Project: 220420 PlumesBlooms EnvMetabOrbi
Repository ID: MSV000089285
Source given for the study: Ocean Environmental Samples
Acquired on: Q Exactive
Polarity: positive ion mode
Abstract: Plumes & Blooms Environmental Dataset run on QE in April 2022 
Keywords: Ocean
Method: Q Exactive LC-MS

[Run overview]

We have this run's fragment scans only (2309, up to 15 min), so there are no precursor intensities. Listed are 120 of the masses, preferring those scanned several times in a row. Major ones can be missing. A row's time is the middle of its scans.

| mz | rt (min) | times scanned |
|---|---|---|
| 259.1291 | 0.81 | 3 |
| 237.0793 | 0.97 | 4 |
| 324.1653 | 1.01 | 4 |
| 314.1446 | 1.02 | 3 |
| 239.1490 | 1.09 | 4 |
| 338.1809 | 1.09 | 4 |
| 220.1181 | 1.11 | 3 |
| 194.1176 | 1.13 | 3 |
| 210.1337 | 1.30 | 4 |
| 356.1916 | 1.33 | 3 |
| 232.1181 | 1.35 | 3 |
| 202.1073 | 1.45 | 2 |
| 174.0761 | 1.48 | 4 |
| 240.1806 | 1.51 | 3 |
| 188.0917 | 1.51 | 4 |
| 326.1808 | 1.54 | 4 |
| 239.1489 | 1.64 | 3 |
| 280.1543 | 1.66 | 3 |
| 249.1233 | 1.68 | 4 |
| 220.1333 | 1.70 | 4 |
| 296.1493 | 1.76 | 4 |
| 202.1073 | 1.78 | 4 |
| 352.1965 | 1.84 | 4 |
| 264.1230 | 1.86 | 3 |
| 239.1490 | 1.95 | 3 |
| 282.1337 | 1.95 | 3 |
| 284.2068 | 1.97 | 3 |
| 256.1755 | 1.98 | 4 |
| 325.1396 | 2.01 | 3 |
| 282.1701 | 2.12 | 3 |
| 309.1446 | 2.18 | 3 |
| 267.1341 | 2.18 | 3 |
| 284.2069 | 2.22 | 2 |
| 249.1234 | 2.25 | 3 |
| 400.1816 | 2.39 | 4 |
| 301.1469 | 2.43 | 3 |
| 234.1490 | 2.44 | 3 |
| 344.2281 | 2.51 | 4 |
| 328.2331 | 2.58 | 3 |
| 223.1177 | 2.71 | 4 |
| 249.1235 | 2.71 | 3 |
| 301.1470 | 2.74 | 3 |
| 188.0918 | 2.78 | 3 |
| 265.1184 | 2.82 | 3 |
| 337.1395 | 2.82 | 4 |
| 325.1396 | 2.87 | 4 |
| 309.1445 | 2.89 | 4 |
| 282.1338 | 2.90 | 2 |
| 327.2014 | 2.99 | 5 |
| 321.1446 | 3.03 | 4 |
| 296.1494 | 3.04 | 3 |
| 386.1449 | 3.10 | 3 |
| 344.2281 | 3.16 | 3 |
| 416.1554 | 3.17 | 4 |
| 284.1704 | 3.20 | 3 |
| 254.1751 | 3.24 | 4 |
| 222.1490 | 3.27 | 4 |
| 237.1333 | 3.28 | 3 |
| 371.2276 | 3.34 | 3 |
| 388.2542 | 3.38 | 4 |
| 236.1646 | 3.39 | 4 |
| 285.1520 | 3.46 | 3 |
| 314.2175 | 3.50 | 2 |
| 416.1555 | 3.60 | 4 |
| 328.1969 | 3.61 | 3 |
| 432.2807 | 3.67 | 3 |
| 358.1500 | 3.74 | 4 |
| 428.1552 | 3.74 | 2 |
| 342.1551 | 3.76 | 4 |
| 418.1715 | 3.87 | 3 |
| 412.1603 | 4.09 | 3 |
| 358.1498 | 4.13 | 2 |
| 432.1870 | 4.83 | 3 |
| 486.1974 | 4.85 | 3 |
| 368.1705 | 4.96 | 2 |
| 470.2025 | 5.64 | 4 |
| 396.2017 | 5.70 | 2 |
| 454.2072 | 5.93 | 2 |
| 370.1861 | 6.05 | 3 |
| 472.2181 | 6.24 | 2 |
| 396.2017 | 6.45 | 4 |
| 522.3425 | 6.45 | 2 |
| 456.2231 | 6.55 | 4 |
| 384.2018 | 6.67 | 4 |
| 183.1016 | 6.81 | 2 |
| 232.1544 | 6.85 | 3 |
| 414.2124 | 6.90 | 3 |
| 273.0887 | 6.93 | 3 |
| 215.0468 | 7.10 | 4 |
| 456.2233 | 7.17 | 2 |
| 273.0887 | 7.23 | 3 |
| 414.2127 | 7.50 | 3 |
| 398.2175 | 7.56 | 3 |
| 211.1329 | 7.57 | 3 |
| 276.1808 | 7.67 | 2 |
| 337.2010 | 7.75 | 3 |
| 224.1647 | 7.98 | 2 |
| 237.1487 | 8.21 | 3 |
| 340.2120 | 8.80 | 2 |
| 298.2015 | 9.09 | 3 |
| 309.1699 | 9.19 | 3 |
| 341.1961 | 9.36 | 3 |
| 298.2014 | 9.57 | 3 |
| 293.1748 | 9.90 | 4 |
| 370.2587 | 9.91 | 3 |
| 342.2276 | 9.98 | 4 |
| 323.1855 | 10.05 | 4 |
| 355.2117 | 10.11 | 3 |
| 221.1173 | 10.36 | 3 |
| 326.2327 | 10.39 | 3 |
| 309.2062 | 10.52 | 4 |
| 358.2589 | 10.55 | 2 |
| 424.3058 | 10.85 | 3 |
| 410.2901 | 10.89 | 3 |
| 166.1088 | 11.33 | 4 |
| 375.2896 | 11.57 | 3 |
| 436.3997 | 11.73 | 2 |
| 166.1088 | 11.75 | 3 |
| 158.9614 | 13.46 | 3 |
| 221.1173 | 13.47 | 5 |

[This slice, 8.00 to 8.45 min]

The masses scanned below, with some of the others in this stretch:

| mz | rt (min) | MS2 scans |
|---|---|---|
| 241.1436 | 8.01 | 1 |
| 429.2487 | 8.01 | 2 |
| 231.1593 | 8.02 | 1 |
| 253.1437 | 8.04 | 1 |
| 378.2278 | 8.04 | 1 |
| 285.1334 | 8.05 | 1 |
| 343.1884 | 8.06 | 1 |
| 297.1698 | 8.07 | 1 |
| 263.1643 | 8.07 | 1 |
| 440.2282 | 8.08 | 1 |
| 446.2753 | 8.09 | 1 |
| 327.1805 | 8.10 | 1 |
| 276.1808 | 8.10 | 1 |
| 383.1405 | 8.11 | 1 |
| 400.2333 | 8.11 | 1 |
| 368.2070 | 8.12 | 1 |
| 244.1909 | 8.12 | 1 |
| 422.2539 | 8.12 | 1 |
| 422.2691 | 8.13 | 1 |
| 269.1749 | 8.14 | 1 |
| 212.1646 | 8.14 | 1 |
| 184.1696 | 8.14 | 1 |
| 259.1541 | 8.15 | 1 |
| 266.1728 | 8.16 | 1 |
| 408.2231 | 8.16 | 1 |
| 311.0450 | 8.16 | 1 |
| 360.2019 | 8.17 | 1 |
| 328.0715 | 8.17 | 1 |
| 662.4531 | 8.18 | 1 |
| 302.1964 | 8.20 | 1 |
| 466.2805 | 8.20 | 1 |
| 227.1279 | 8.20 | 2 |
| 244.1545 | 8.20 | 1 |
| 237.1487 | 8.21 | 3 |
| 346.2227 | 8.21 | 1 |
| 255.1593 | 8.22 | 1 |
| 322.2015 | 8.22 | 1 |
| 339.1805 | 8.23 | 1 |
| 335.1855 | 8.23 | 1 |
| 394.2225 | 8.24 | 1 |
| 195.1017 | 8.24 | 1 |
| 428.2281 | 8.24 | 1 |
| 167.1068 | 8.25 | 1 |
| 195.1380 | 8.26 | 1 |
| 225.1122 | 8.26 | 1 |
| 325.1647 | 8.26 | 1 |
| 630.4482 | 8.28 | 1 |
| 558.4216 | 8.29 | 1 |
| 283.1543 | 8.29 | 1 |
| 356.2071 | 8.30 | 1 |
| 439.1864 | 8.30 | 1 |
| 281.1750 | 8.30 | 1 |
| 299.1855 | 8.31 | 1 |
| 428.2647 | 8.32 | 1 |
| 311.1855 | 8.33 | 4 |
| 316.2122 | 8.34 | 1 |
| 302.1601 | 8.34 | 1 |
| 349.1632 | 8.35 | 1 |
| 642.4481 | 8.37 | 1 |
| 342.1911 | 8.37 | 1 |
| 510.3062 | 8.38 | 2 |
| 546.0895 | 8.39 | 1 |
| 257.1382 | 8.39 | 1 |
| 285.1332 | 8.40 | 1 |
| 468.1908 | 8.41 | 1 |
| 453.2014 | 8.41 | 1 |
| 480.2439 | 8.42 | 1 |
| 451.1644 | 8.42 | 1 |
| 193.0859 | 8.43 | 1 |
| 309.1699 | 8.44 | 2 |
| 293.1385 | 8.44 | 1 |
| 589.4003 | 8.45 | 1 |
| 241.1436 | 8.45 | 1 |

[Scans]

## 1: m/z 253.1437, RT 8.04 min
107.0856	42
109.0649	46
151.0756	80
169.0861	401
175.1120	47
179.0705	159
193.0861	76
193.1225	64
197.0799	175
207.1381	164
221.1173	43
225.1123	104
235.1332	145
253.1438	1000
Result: Likely formula C14H20O4 ([M+H]+, ion C14H21O4+). (p = 0.87).
Peak formulas, by exact mass: 253.1438 C14H21O4+ precursor; 235.1332 C14H19O3+; 225.1123 C12H17O4+; 221.1173 C13H17O3+; 207.1381 C13H19O2+; 193.1225 C12H17O2+; 193.0861 C11H13O3+; 179.0705 C10H11O3+; 175.1120 C12H15O+; 169.0861 C9H13O3+; 151.0756 C9H11O2+; 109.0649 C7H9O+; 107.0856 C8H11+

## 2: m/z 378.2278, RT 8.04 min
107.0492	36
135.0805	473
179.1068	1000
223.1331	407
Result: The ion is C21H32NO5+. (p = 1.00).
Peak formulas, by exact mass: 223.1331 C13H19O3+; 179.1068 C11H15O2+; 135.0805 C9H11O+

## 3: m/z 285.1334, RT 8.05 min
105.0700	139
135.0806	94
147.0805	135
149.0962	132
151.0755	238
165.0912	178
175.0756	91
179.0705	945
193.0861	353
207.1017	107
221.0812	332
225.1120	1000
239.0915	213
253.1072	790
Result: Likely formula C14H20O6 ([M+H]+, ion C14H21O6+). (p = 0.99).
Peak formulas, by exact mass: 253.1072 C13H17O5+; 239.0915 C12H15O5+; 225.1120 C12H17O4+; 221.0812 C12H13O4+; 207.1017 C12H15O3+; 193.0861 C11H13O3+; 179.0705 C10H11O3+; 175.0756 C11H11O2+; 165.0912 C10H13O2+; 151.0755 C9H11O2+; 149.0962 C10H13O+; 147.0805 C10H11O+; 135.0806 C9H11O+; 105.0700 C8H9+

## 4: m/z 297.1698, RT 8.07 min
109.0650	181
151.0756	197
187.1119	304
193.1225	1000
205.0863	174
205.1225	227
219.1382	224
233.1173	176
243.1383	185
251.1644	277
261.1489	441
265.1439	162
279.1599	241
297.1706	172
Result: Likely formula C16H24O5 ([M+H]+, ion C16H25O5+). (p = 0.85).
Peak formulas, by exact mass: 297.1706 C16H25O5+ precursor; 279.1599 C16H23O4+; 265.1439 C15H21O4+; 261.1489 C16H21O3+; 251.1644 C15H23O3+; 243.1383 C16H19O2+; 233.1173 C14H17O3+; 219.1382 C14H19O2+; 205.1225 C13H17O2+; 193.1225 C12H17O2+; 187.1119 C13H15O+; 151.0756 C9H11O2+; 109.0650 C7H9O+

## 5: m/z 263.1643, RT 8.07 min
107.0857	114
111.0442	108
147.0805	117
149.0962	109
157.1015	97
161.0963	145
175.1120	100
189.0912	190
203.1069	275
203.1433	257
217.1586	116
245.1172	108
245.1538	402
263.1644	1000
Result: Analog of parthenolide (C=C1C(=O)OC2C1CCC(C)=CCCC1(C)OC21); mass difference +14.0157, +CH2. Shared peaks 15, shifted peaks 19. Formula C16H22O3, [M+H]+. Treat the relationship as a lead only.
Peak formulas, by exact mass: 263.1644 C16H23O3+ precursor; 245.1538 C16H21O2+; 217.1586 C15H21O+; 203.1433 C14H19O+; 203.1069 C13H15O2+; 189.0912 C12H13O2+; 175.1120 C12H15O+; 161.0963 C11H13O+; 157.1015 C12H13+; 147.0805 C10H11O+; 107.0857 C8H11+

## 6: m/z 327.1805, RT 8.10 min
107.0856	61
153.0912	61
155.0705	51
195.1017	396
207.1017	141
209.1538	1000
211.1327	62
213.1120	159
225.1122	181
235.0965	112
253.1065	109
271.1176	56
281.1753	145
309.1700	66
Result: Likely formula C17H26O6 ([M+H]+, ion C17H27O6+). (p = 0.75).
Peak formulas, by exact mass: 309.1700 C17H25O5+; 281.1753 C16H25O4+; 271.1176 C13H19O6+; 253.1065 C13H17O5+; 225.1122 C12H17O4+; 213.1120 C11H17O4+; 211.1327 C12H19O3+; 209.1538 C13H21O2+; 207.1017 C12H15O3+; 195.1017 C11H15O3+; 155.0705 C8H11O3+; 153.0912 C9H13O2+; 107.0856 C8H11+

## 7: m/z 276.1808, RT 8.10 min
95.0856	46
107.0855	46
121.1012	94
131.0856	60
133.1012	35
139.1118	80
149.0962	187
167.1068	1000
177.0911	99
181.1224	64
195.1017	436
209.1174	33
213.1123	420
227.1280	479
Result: Likely formula C13H22O5 ([M+NH4]+, ion C13H26NO5+). (p = 1.00).
Peak formulas, by exact mass: 227.1280 C12H19O4+; 213.1123 C11H17O4+; 195.1017 C11H15O3+; 181.1224 C11H17O2+; 177.0911 C11H13O2+; 167.1068 C10H15O2+; 149.0962 C10H13O+; 139.1118 C9H15O+; 131.0856 C10H11+; 121.1012 C9H13+; 107.0855 C8H11+; 95.0856 C7H11+
Possible structures for C13H22O5 [M+NH4]+ (probability): 43% dimethyl 4-oxoundecanedioate, COC(=O)CCCCCCC(=O)CCC(=O)OC; 9% dimethyl 6-oxoundecanedioate, COC(=O)CCCCC(=O)CCCCC(=O)OC; 6% dimethyl 5-oxoundecanedioate, COC(=O)CCCCCC(=O)CCCC(=O)OC; 6% dimethyl 2-(4-oxobutyl)heptanedioate, COC(=O)CCCCC(CCCC=O)C(=O)OC; 36% none of these

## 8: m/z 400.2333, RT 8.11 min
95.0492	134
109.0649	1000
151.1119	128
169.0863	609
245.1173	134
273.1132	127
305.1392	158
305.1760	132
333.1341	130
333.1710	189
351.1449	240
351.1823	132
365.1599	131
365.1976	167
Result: Likely formula C20H30O7 ([M+NH4]+, ion C20H34NO7+). (p = 0.97).
Peak formulas, by exact mass: 305.1392 C17H21O5+; 169.0863 C9H13O3+; 151.1119 C10H15O+; 109.0649 C7H9O+; 95.0492 C6H7O+

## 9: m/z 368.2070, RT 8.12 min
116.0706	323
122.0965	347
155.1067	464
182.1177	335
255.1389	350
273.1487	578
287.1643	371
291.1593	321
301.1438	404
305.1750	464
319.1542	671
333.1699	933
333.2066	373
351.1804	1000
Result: The ion is C19H30NO6+. (p = 1.00).
Peak formulas, by exact mass: 351.1804 C19H27O6+; 333.1699 C19H25O5+; 319.1542 C18H23O5+; 305.1750 C18H25O4+; 301.1438 C18H21O4+; 291.1593 C17H23O4+; 287.1643 C18H23O3+; 273.1487 C17H21O3+; 255.1389 C17H19O2+; 182.1177 C10H16NO2+; 155.1067 C9H15O2+

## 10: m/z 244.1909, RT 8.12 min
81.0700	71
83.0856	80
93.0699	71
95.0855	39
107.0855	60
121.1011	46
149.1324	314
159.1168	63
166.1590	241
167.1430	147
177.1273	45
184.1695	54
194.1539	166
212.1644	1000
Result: Likely formula C13H25NO3 ([M+H]+, ion C13H26NO3+). (p = 1.00).
Peak formulas, by exact mass: 212.1644 C12H22NO2+; 194.1539 C12H20NO+; 184.1695 C11H22NO+; 177.1273 C12H17O+; 167.1430 C11H19O+; 166.1590 C11H20N+; 159.1168 C12H15+; 149.1324 C11H17+; 121.1011 C9H13+; 107.0855 C8H11+; 93.0699 C7H9+; 83.0856 C6H11+; 81.0700 C6H9+

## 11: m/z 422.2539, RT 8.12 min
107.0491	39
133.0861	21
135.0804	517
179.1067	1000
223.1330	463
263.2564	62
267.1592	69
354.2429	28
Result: Likely formula C23H32O6 ([M+NH4]+, ion C23H36NO6+). (p = 0.99). Class: Benzene and substituted derivatives.
Peak formulas, by exact mass: 267.1592 C15H23O4+; 223.1330 C13H19O3+; 179.1067 C11H15O2+; 135.0804 C9H11O+
Possible structures for C23H32O6 [M+NH4]+ (probability): 18% CC(C)(c1ccc(OCCOCCO)cc1)c1ccc(OCCOCCO)cc1; 18% CC(C)(c1ccc(OCCO)cc1)c1ccc(OCCOCCOCCO)cc1 (in silico); 64% none of these

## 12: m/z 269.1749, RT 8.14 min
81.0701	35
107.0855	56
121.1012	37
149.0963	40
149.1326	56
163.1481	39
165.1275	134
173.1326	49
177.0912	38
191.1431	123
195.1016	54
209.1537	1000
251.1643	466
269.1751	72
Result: Likely formula C15H24O4 ([M+H]+, ion C15H25O4+). (p = 0.93).
Peak formulas, by exact mass: 269.1751 C15H25O4+ precursor; 251.1643 C15H23O3+; 209.1537 C13H21O2+; 195.1016 C11H15O3+; 191.1431 C13H19O+; 173.1326 C13H17+; 165.1275 C11H17O+; 149.1326 C11H17+; 149.0963 C10H13O+; 107.0855 C8H11+

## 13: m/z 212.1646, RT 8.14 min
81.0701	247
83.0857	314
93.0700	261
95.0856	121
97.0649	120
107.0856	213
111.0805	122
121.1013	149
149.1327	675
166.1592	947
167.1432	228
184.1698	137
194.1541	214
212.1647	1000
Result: The ion is C12H22NO2+. (p = 1.00).
Peak formulas, by exact mass: 212.1647 C12H22NO2+ precursor; 194.1541 C12H20NO+; 184.1698 C11H22NO+; 167.1432 C11H19O+; 166.1592 C11H20N+; 149.1327 C11H17+; 121.1013 C9H13+; 111.0805 C7H11O+; 107.0856 C8H11+; 97.0649 C6H9O+; 95.0856 C7H11+; 93.0700 C7H9+; 83.0857 C6H11+; 81.0701 C6H9+

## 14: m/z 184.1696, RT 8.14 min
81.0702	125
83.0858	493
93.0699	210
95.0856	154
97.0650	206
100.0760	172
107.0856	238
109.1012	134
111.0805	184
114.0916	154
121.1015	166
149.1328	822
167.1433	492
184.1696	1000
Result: The ion is C11H22NO+. (p = 1.00).
Peak formulas, by exact mass: 184.1696 C11H22NO+ precursor; 167.1433 C11H19O+; 149.1328 C11H17+; 121.1015 C9H13+; 114.0916 C6H12NO+; 111.0805 C7H11O+; 109.1012 C8H13+; 107.0856 C8H11+; 100.0760 C5H10NO+; 97.0650 C6H9O+; 95.0856 C7H11+; 93.0699 C7H9+; 83.0858 C6H11+; 81.0702 C6H9+

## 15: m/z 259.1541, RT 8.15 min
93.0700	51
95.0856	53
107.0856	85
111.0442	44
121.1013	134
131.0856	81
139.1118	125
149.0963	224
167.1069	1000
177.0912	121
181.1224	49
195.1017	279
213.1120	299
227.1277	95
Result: Appears at about the same time as scan 7, and together they fit one molecule, C13H22O5, as [M+NH4]+ there and [M+H]+ here. [M+H]+ of C13H22O5; a weak lead is dimethyl 4-oxoundecanedioate, COC(=O)CCCCCCC(=O)CCC(=O)OC or something close to it. (p = 0.51).
Peak formulas, by exact mass: 227.1277 C12H19O4+; 213.1120 C11H17O4+; 195.1017 C11H15O3+; 181.1224 C11H17O2+; 177.0912 C11H13O2+; 167.1069 C10H15O2+; 149.0963 C10H13O+; 139.1118 C9H15O+; 131.0856 C10H11+; 121.1013 C9H13+; 111.0442 C6H7O2+; 107.0856 C8H11+; 95.0856 C7H11+; 93.0700 C7H9+
Possible structures for C13H22O5 [M+H]+ (probability): 14% dimethyl 4-oxoundecanedioate, COC(=O)CCCCCCC(=O)CCC(=O)OC; 86% none of these

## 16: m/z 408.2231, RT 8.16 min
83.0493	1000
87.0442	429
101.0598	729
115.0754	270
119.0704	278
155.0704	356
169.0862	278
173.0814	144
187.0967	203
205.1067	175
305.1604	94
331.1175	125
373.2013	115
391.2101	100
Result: Likely formula C18H30O9 ([M+NH4]+, ion C18H34NO9+). (p = 0.97).
Peak formulas, by exact mass: 305.1604 C14H25O7+; 205.1067 C9H17O5+; 187.0967 C9H15O4+; 173.0814 C8H13O4+; 169.0862 C9H13O3+; 155.0704 C8H11O3+; 119.0704 C5H11O3+; 115.0754 C6H11O2+; 101.0598 C5H9O2+; 87.0442 C4H7O2+; 83.0493 C5H7O+

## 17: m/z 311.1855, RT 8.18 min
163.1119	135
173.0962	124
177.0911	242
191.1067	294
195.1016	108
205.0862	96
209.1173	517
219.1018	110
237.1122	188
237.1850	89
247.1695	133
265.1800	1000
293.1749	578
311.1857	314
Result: The ion is C17H27O5+. (p = 1.00).
Peak formulas, by exact mass: 311.1857 C17H27O5+ precursor; 293.1749 C17H25O4+; 265.1800 C16H25O3+; 247.1695 C16H23O2+; 237.1850 C15H25O2+; 237.1122 C13H17O4+; 209.1173 C12H17O3+; 195.1016 C11H15O3+; 191.1067 C12H15O2+; 177.0911 C11H13O2+; 163.1119 C11H15O+

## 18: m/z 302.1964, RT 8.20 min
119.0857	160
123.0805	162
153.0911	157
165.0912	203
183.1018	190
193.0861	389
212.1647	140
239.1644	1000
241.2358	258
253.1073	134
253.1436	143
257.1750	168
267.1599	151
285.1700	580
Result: Likely formula C15H24O5 ([M+NH4]+, ion C15H28NO5+). (p = 0.98).
Peak formulas, by exact mass: 285.1700 C15H25O5+; 267.1599 C15H23O4+; 257.1750 C14H25O4+; 253.1436 C14H21O4+; 239.1644 C14H23O3+; 212.1647 C12H22NO2+; 183.1018 C10H15O3+; 165.0912 C10H13O2+; 153.0911 C9H13O2+; 123.0805 C8H11O+; 119.0857 C9H11+
Possible structures for C15H24O5 [M+NH4]+ (probability): 8% CC1CCC2C(C)CCC3C(C)C(=O)OC(O1)C23OO; 7% Dihydroartemisinin, CC1CCC2C(C)C(O)OC3OC4(C)CCC1C32OO4; 7% CC1CCC2C(C)(O)COC3OC4(C)CCC1C32OO4; 6% CCC1CCC2(C)OOC13C(OC(=O)C(C)C3CC)O2; 72% none of these

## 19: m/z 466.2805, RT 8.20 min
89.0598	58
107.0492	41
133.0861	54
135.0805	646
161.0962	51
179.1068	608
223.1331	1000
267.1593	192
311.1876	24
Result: Likely formula C25H36O7 ([M+NH4]+, ion C25H40NO7+). (p = 0.99).
Peak formulas, by exact mass: 267.1593 C15H23O4+; 223.1331 C13H19O3+; 179.1068 C11H15O2+; 161.0962 C11H13O+; 135.0805 C9H11O+; 107.0492 C7H7O+
Possible structures for C25H36O7 [M+NH4]+ (probability): 21% CC(C)(c1ccc(OCCOCCO)cc1)c1ccc(OCCOCCOCCO)cc1 (in silico); 79% none of these

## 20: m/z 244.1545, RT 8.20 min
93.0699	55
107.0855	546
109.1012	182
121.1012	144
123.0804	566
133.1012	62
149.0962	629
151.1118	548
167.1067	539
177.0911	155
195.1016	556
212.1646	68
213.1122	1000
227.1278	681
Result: The ion is C12H22NO4+. (p = 1.00).
Peak formulas, by exact mass: 227.1278 C12H19O4+; 213.1122 C11H17O4+; 195.1016 C11H15O3+; 177.0911 C11H13O2+; 167.1067 C10H15O2+; 151.1118 C10H15O+; 149.0962 C10H13O+; 133.1012 C10H13+; 123.0804 C8H11O+; 121.1012 C9H13+; 109.1012 C8H13+; 107.0855 C8H11+; 93.0699 C7H9+

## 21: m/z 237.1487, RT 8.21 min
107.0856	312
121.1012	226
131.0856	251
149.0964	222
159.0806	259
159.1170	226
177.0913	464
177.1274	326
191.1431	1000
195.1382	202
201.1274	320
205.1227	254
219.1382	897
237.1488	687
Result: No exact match. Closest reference: Damsin, C=C1C(=O)OC2C1CCC(C)C1CCC(=O)C12C ([M+H]+ 249.1485), shifted by -12.0000 (-C). 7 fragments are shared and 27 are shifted. So [M+H]+ of C14H20O3. The link is tentative.
Peak formulas, by exact mass: 237.1488 C14H21O3+ precursor; 219.1382 C14H19O2+; 201.1274 C14H17O+; 191.1431 C13H19O+; 177.1274 C12H17O+; 177.0913 C11H13O2+; 159.1170 C12H15+; 159.0806 C11H11O+; 149.0964 C10H13O+; 131.0856 C10H11+; 121.1012 C9H13+; 107.0856 C8H11+

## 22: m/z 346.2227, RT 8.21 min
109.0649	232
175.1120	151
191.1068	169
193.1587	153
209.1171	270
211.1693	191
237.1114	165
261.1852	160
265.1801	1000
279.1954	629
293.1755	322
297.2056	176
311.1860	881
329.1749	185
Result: Likely formula C17H28O6 ([M+NH4]+, ion C17H32NO6+). (p = 0.95).
Peak formulas, by exact mass: 311.1860 C17H27O5+; 293.1755 C17H25O4+; 265.1801 C16H25O3+; 211.1693 C13H23O2+; 193.1587 C13H21O+; 175.1120 C12H15O+; 109.0649 C7H9O+

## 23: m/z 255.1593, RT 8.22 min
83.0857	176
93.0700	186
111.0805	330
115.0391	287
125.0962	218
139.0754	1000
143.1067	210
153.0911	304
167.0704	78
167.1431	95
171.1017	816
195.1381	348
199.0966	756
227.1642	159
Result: The ion is C14H23O4+. (p = 0.93).
Peak formulas, by exact mass: 227.1642 C13H23O3+; 199.0966 C10H15O4+; 195.1381 C12H19O2+; 171.1017 C9H15O3+; 167.1431 C11H19O+; 167.0704 C9H11O3+; 153.0911 C9H13O2+; 143.1067 C8H15O2+; 139.0754 C8H11O2+; 125.0962 C8H13O+; 115.0391 C5H7O3+; 111.0805 C7H11O+; 93.0700 C7H9+; 83.0857 C6H11+

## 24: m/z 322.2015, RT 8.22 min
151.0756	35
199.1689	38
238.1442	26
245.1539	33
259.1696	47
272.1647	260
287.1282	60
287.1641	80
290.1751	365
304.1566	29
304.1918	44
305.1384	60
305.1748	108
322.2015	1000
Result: The ion is C18H28NO4+. (p = 1.00).
Peak formulas, by exact mass: 322.2015 C18H28NO4+ precursor; 305.1748 C18H25O4+; 304.1918 C18H26NO3+; 290.1751 C17H24NO3+; 287.1641 C18H23O3+; 272.1647 C17H22NO2+; 259.1696 C17H23O2+; 245.1539 C16H21O2+; 238.1442 C13H20NO3+; 199.1689 C12H23O2+; 151.0756 C9H11O2+

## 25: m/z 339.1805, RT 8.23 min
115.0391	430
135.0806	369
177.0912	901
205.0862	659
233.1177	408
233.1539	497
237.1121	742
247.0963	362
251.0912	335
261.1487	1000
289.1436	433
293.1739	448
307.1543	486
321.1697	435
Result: Likely formula C18H26O6 ([M+H]+, ion C18H27O6+). (p = 0.83).
Peak formulas, by exact mass: 321.1697 C18H25O5+; 307.1543 C17H23O5+; 289.1436 C17H21O4+; 261.1487 C16H21O3+; 251.0912 C13H15O5+; 237.1121 C13H17O4+; 233.1539 C15H21O2+; 233.1177 C14H17O3+; 205.0862 C12H13O3+; 177.0912 C11H13O2+; 135.0806 C9H11O+; 115.0391 C5H7O3+

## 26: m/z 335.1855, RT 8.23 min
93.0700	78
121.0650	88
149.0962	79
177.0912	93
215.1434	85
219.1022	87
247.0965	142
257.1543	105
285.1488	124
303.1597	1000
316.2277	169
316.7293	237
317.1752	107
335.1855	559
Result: The ion is C19H27O5+. (p = 1.00).
Peak formulas, by exact mass: 335.1855 C19H27O5+ precursor; 317.1752 C19H25O4+; 303.1597 C18H23O4+; 285.1488 C18H21O3+; 257.1543 C17H21O2+; 247.0965 C14H15O4+; 219.1022 C13H15O3+; 215.1434 C15H19O+; 177.0912 C11H13O2+; 149.0962 C10H13O+; 121.0650 C8H9O+; 93.0700 C7H9+

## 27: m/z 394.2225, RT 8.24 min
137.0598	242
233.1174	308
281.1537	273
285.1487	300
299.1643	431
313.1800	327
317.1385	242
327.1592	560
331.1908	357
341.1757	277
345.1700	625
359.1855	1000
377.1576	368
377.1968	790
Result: Likely formula C21H28O6 ([M+NH4]+, ion C21H32NO6+). (p = 0.96).
Peak formulas, by exact mass: 377.1968 C21H29O6+; 359.1855 C21H27O5+; 345.1700 C20H25O5+; 341.1757 C21H25O4+; 331.1908 C20H27O4+; 327.1592 C20H23O4+; 317.1385 C18H21O5+; 313.1800 C20H25O3+; 299.1643 C19H23O3+; 285.1487 C18H21O3+; 281.1537 C19H21O2+; 233.1174 C14H17O3+; 137.0598 C8H9O2+

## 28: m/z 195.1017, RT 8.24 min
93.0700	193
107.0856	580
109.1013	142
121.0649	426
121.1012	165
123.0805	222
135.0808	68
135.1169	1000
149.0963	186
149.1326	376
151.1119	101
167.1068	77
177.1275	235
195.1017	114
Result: The ion is C11H15O3+. (p = 1.00).
Peak formulas, by exact mass: 195.1017 C11H15O3+ precursor; 167.1068 C10H15O2+; 151.1119 C10H15O+; 149.0963 C10H13O+; 135.0808 C9H11O+; 123.0805 C8H11O+; 121.1012 C9H13+; 121.0649 C8H9O+; 109.1013 C8H13+; 107.0856 C8H11+; 93.0700 C7H9+

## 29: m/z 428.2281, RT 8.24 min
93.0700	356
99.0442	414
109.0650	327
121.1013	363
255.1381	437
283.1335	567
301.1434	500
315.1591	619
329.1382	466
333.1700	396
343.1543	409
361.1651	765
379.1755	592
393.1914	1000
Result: Likely formula C21H30O8 ([M+NH4]+, ion C21H34NO8+). (p = 0.97).
Peak formulas, by exact mass: 393.1914 C21H29O7+; 379.1755 C20H27O7+; 361.1651 C20H25O6+; 343.1543 C20H23O5+; 333.1700 C19H25O5+; 329.1382 C19H21O5+; 315.1591 C19H23O4+; 301.1434 C18H21O4+; 283.1335 C18H19O3+; 121.1013 C9H13+; 109.0650 C7H9O+; 99.0442 C5H7O2+; 93.0700 C7H9+

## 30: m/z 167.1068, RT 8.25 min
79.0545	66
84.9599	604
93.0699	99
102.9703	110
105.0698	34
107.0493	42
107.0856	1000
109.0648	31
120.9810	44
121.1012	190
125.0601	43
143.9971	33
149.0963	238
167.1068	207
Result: The ion is C10H15O2+. (p = 1.00).
Peak formulas, by exact mass: 167.1068 C10H15O2+ precursor; 149.0963 C10H13O+; 125.0601 C7H9O2+; 121.1012 C9H13+; 107.0856 C8H11+; 107.0493 C7H7O+; 93.0699 C7H9+; 79.0545 C6H7+

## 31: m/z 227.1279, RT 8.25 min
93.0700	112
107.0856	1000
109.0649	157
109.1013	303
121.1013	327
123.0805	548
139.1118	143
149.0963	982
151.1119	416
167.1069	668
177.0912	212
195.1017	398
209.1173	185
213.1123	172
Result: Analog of Methyl jasmonate (CCC=CCC1C(=O)CCC1CC(=O)OC); mass difference +1.9793, +O -CH2. 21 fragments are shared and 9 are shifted. That gives C12H18O4 ([M+H]+). The formula is firmer than the structure.
Peak formulas, by exact mass: 209.1173 C12H17O3+; 195.1017 C11H15O3+; 177.0912 C11H13O2+; 167.1069 C10H15O2+; 151.1119 C10H15O+; 149.0963 C10H13O+; 123.0805 C8H11O+; 121.1013 C9H13+; 109.1013 C8H13+; 109.0649 C7H9O+; 107.0856 C8H11+; 93.0700 C7H9+

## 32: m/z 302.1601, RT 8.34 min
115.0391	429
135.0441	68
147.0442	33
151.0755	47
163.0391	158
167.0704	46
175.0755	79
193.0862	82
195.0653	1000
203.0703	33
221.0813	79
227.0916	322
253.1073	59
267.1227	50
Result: Likely formula C14H20O6 ([M+NH4]+, ion C14H24NO6+). Some main peaks are unassigned, so the spectrum may be mixed.

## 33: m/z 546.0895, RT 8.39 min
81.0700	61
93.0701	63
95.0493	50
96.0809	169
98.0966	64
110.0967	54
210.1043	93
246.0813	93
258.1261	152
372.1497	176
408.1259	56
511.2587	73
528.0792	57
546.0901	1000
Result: Losses from the precursor: H2O to 528.0792. Fragments with one fitting formula: 110.0967 C7H12N+, 98.0966 C6H12N+, 96.0809 C6H10N+, 95.0493 C6H7O+, 93.0701 C7H9+, 81.0700 C6H9+. Formula candidates: C16H26N3O14P2+ 0.41. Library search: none.

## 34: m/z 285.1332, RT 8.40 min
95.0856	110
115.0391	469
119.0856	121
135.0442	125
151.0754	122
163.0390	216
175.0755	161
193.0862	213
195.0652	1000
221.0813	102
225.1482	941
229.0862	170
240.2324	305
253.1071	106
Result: Elutes with scan 32, and the two masses fit one molecule, C14H20O6, as [M+NH4]+ there and [M+H]+ here. That would make the ion C14H21O6+.
Peak formulas, by exact mass: 253.1071 C13H17O5+; 221.0813 C12H13O4+; 195.0652 C10H11O4+; 193.0862 C11H13O3+; 175.0755 C11H11O2+; 151.0754 C9H11O2+; 135.0442 C8H7O2+; 119.0856 C9H11+; 115.0391 C5H7O3+; 95.0856 C7H11+

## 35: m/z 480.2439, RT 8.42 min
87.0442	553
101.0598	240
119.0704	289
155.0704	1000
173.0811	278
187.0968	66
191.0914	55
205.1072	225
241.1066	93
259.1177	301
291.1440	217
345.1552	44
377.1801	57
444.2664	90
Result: Likely formula C21H34O11 ([M+NH4]+, ion C21H38NO11+). (p = 0.99).
Peak formulas, by exact mass: 377.1801 C17H29O9+; 345.1552 C16H25O8+; 291.1440 C13H23O7+; 259.1177 C12H19O6+; 241.1066 C12H17O5+; 205.1072 C9H17O5+; 191.0914 C8H15O5+; 187.0968 C9H15O4+; 173.0811 C8H13O4+; 155.0704 C8H11O3+; 119.0704 C5H11O3+; 101.0598 C5H9O2+; 87.0442 C4H7O2+
Possible structures for C21H34O11 [M+NH4]+ (probability): 18% COC(=O)CC(C)OC(=O)CC(C)OC(=O)CC(C)OC(=O)CC(C)OC(=O)CC(C)O (in silico); 82% none of these

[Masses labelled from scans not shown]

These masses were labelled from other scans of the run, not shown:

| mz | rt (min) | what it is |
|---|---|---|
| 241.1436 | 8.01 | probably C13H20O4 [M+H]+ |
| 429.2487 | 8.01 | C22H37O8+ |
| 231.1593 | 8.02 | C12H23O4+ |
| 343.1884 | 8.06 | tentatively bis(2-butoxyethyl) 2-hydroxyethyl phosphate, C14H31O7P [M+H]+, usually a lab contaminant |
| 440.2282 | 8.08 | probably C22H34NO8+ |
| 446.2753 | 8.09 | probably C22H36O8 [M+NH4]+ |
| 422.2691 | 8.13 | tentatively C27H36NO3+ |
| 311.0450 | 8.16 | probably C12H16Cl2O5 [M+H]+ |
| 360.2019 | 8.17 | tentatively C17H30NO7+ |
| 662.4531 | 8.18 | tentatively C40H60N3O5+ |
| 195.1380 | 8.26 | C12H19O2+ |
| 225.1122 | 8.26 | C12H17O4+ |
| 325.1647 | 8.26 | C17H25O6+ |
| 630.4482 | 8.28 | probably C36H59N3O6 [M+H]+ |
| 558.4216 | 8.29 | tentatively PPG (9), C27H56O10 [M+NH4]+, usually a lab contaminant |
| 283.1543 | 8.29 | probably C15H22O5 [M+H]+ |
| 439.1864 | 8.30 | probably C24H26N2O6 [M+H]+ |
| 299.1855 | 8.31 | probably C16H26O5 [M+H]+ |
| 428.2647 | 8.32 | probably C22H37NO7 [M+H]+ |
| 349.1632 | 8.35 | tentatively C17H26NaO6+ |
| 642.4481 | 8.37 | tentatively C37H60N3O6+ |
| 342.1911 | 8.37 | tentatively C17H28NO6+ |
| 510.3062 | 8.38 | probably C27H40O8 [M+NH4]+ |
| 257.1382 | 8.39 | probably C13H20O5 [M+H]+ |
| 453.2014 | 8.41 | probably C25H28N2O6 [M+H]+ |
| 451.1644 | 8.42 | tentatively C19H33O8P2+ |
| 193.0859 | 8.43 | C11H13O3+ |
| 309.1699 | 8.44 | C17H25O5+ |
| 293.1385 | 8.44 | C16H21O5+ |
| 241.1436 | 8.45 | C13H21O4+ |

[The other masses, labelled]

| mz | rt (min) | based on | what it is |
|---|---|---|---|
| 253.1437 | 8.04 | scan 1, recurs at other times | probably C14H20O4 [M+H]+ (perhaps background, or a peak's tail) |
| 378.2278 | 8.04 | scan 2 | C21H32NO5+ |
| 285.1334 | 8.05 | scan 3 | probably C14H20O6 [M+H]+ |
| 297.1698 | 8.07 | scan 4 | probably C16H24O5 [M+H]+ |
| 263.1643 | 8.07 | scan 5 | probably C16H22O3 [M+H]+ |
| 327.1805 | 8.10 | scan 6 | probably C17H26O6 [M+H]+ |
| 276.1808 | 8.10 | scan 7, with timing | probably [M+NH4]+ of the molecule that gives 259.1541 (tentatively dimethyl 4-oxoundecanedioate or an isomer) |
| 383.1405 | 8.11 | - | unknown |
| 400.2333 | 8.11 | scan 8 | probably C20H30O7 [M+NH4]+ |
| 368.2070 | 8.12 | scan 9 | C19H30NO6+ |
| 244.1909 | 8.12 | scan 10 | probably C13H25NO3 [M+H]+ |
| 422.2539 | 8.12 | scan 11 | probably C23H32O6 [M+NH4]+ |
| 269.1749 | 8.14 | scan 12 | probably C15H24O4 [M+H]+ |
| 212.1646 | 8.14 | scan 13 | C12H22NO2+ |
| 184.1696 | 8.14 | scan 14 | C11H22NO+ |
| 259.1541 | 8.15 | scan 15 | tentatively dimethyl 4-oxoundecanedioate or an isomer, C13H22O5 [M+H]+ |
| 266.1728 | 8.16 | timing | probably [M+Na]+ of the molecule that gives 244.1909 (C13H25NO3) |
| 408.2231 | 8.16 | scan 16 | probably C18H30O9 [M+NH4]+ |
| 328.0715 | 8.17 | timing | probably [M+NH4]+ of the molecule that gives 311.0450 (C12H16Cl2O5) |
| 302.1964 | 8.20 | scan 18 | probably C15H24O5 [M+NH4]+ |
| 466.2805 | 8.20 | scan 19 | probably C25H36O7 [M+NH4]+ |
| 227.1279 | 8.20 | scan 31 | probably C12H18O4 [M+H]+ |
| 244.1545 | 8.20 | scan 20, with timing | probably [M+NH4]+ of the molecule that gives 227.1279 (C12H18O4) |
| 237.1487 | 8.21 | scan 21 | probably C14H20O3 [M+H]+ |
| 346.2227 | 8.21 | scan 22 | probably C17H28O6 [M+NH4]+ |
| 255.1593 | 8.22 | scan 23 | C14H23O4+ |
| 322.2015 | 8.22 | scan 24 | C18H28NO4+ |
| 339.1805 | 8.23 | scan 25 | probably C18H26O6 [M+H]+ |
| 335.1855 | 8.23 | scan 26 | C19H27O5+ |
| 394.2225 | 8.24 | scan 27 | probably C21H28O6 [M+NH4]+ |
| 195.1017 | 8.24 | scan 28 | C11H15O3+ |
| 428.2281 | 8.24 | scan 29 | probably C21H30O8 [M+NH4]+ |
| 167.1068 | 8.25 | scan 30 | C10H15O2+ |
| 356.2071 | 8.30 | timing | probably [M+NH4]+ of the molecule that gives 339.1805 (C18H26O6) |
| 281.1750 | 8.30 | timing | probably [M+H-H2O]+ of the molecule that gives 299.1855 (C16H26O5) |
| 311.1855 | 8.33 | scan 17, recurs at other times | C17H27O5+ (perhaps background, or a peak's tail) |
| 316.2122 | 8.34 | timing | probably [M+NH4]+ of the molecule that gives 299.1855 (C16H26O5) |
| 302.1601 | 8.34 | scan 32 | probably C14H20O6 [M+NH4]+ (the spectrum may be mixed) |
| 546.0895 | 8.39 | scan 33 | unknown |
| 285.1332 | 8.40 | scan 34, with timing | probably [M+H]+ of the molecule that gives 302.1601 (C14H20O6) |
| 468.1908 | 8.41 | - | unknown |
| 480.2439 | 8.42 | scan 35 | probably C21H34O11 [M+NH4]+ |
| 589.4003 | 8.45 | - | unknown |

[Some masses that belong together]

- At 8.12 min, 2 masses probably come from one molecule, C13H25NO3: 244.1909 [M+H]+ and 266.1728 [M+Na]+.
- At 8.15 min, 2 masses probably come from one molecule, tentatively dimethyl 4-oxoundecanedioate or an isomer (C13H22O5): 259.1541 [M+H]+ and 276.1808 [M+NH4]+.
- At 8.16 min, 2 masses probably come from one molecule, C12H16Cl2O5: 311.0450 [M+H]+ and 328.0715 [M+NH4]+.
- At 8.20 min, 2 masses probably come from one molecule, C12H18O4: 227.1279 [M+H]+ and 244.1545 [M+NH4]+.
- At 8.23 min, 2 masses probably come from one molecule, C18H26O6: 339.1805 [M+H]+ and 356.2071 [M+NH4]+.
- At 8.31 min, 3 masses probably come from one molecule, C16H26O5: 299.1855 [M+H]+, 316.2122 [M+NH4]+ and 281.1750 [M+H-H2O]+.
- At 8.34 min, 2 masses probably come from one molecule, C14H20O6: 302.1601 [M+NH4]+ and 285.1332 [M+H]+.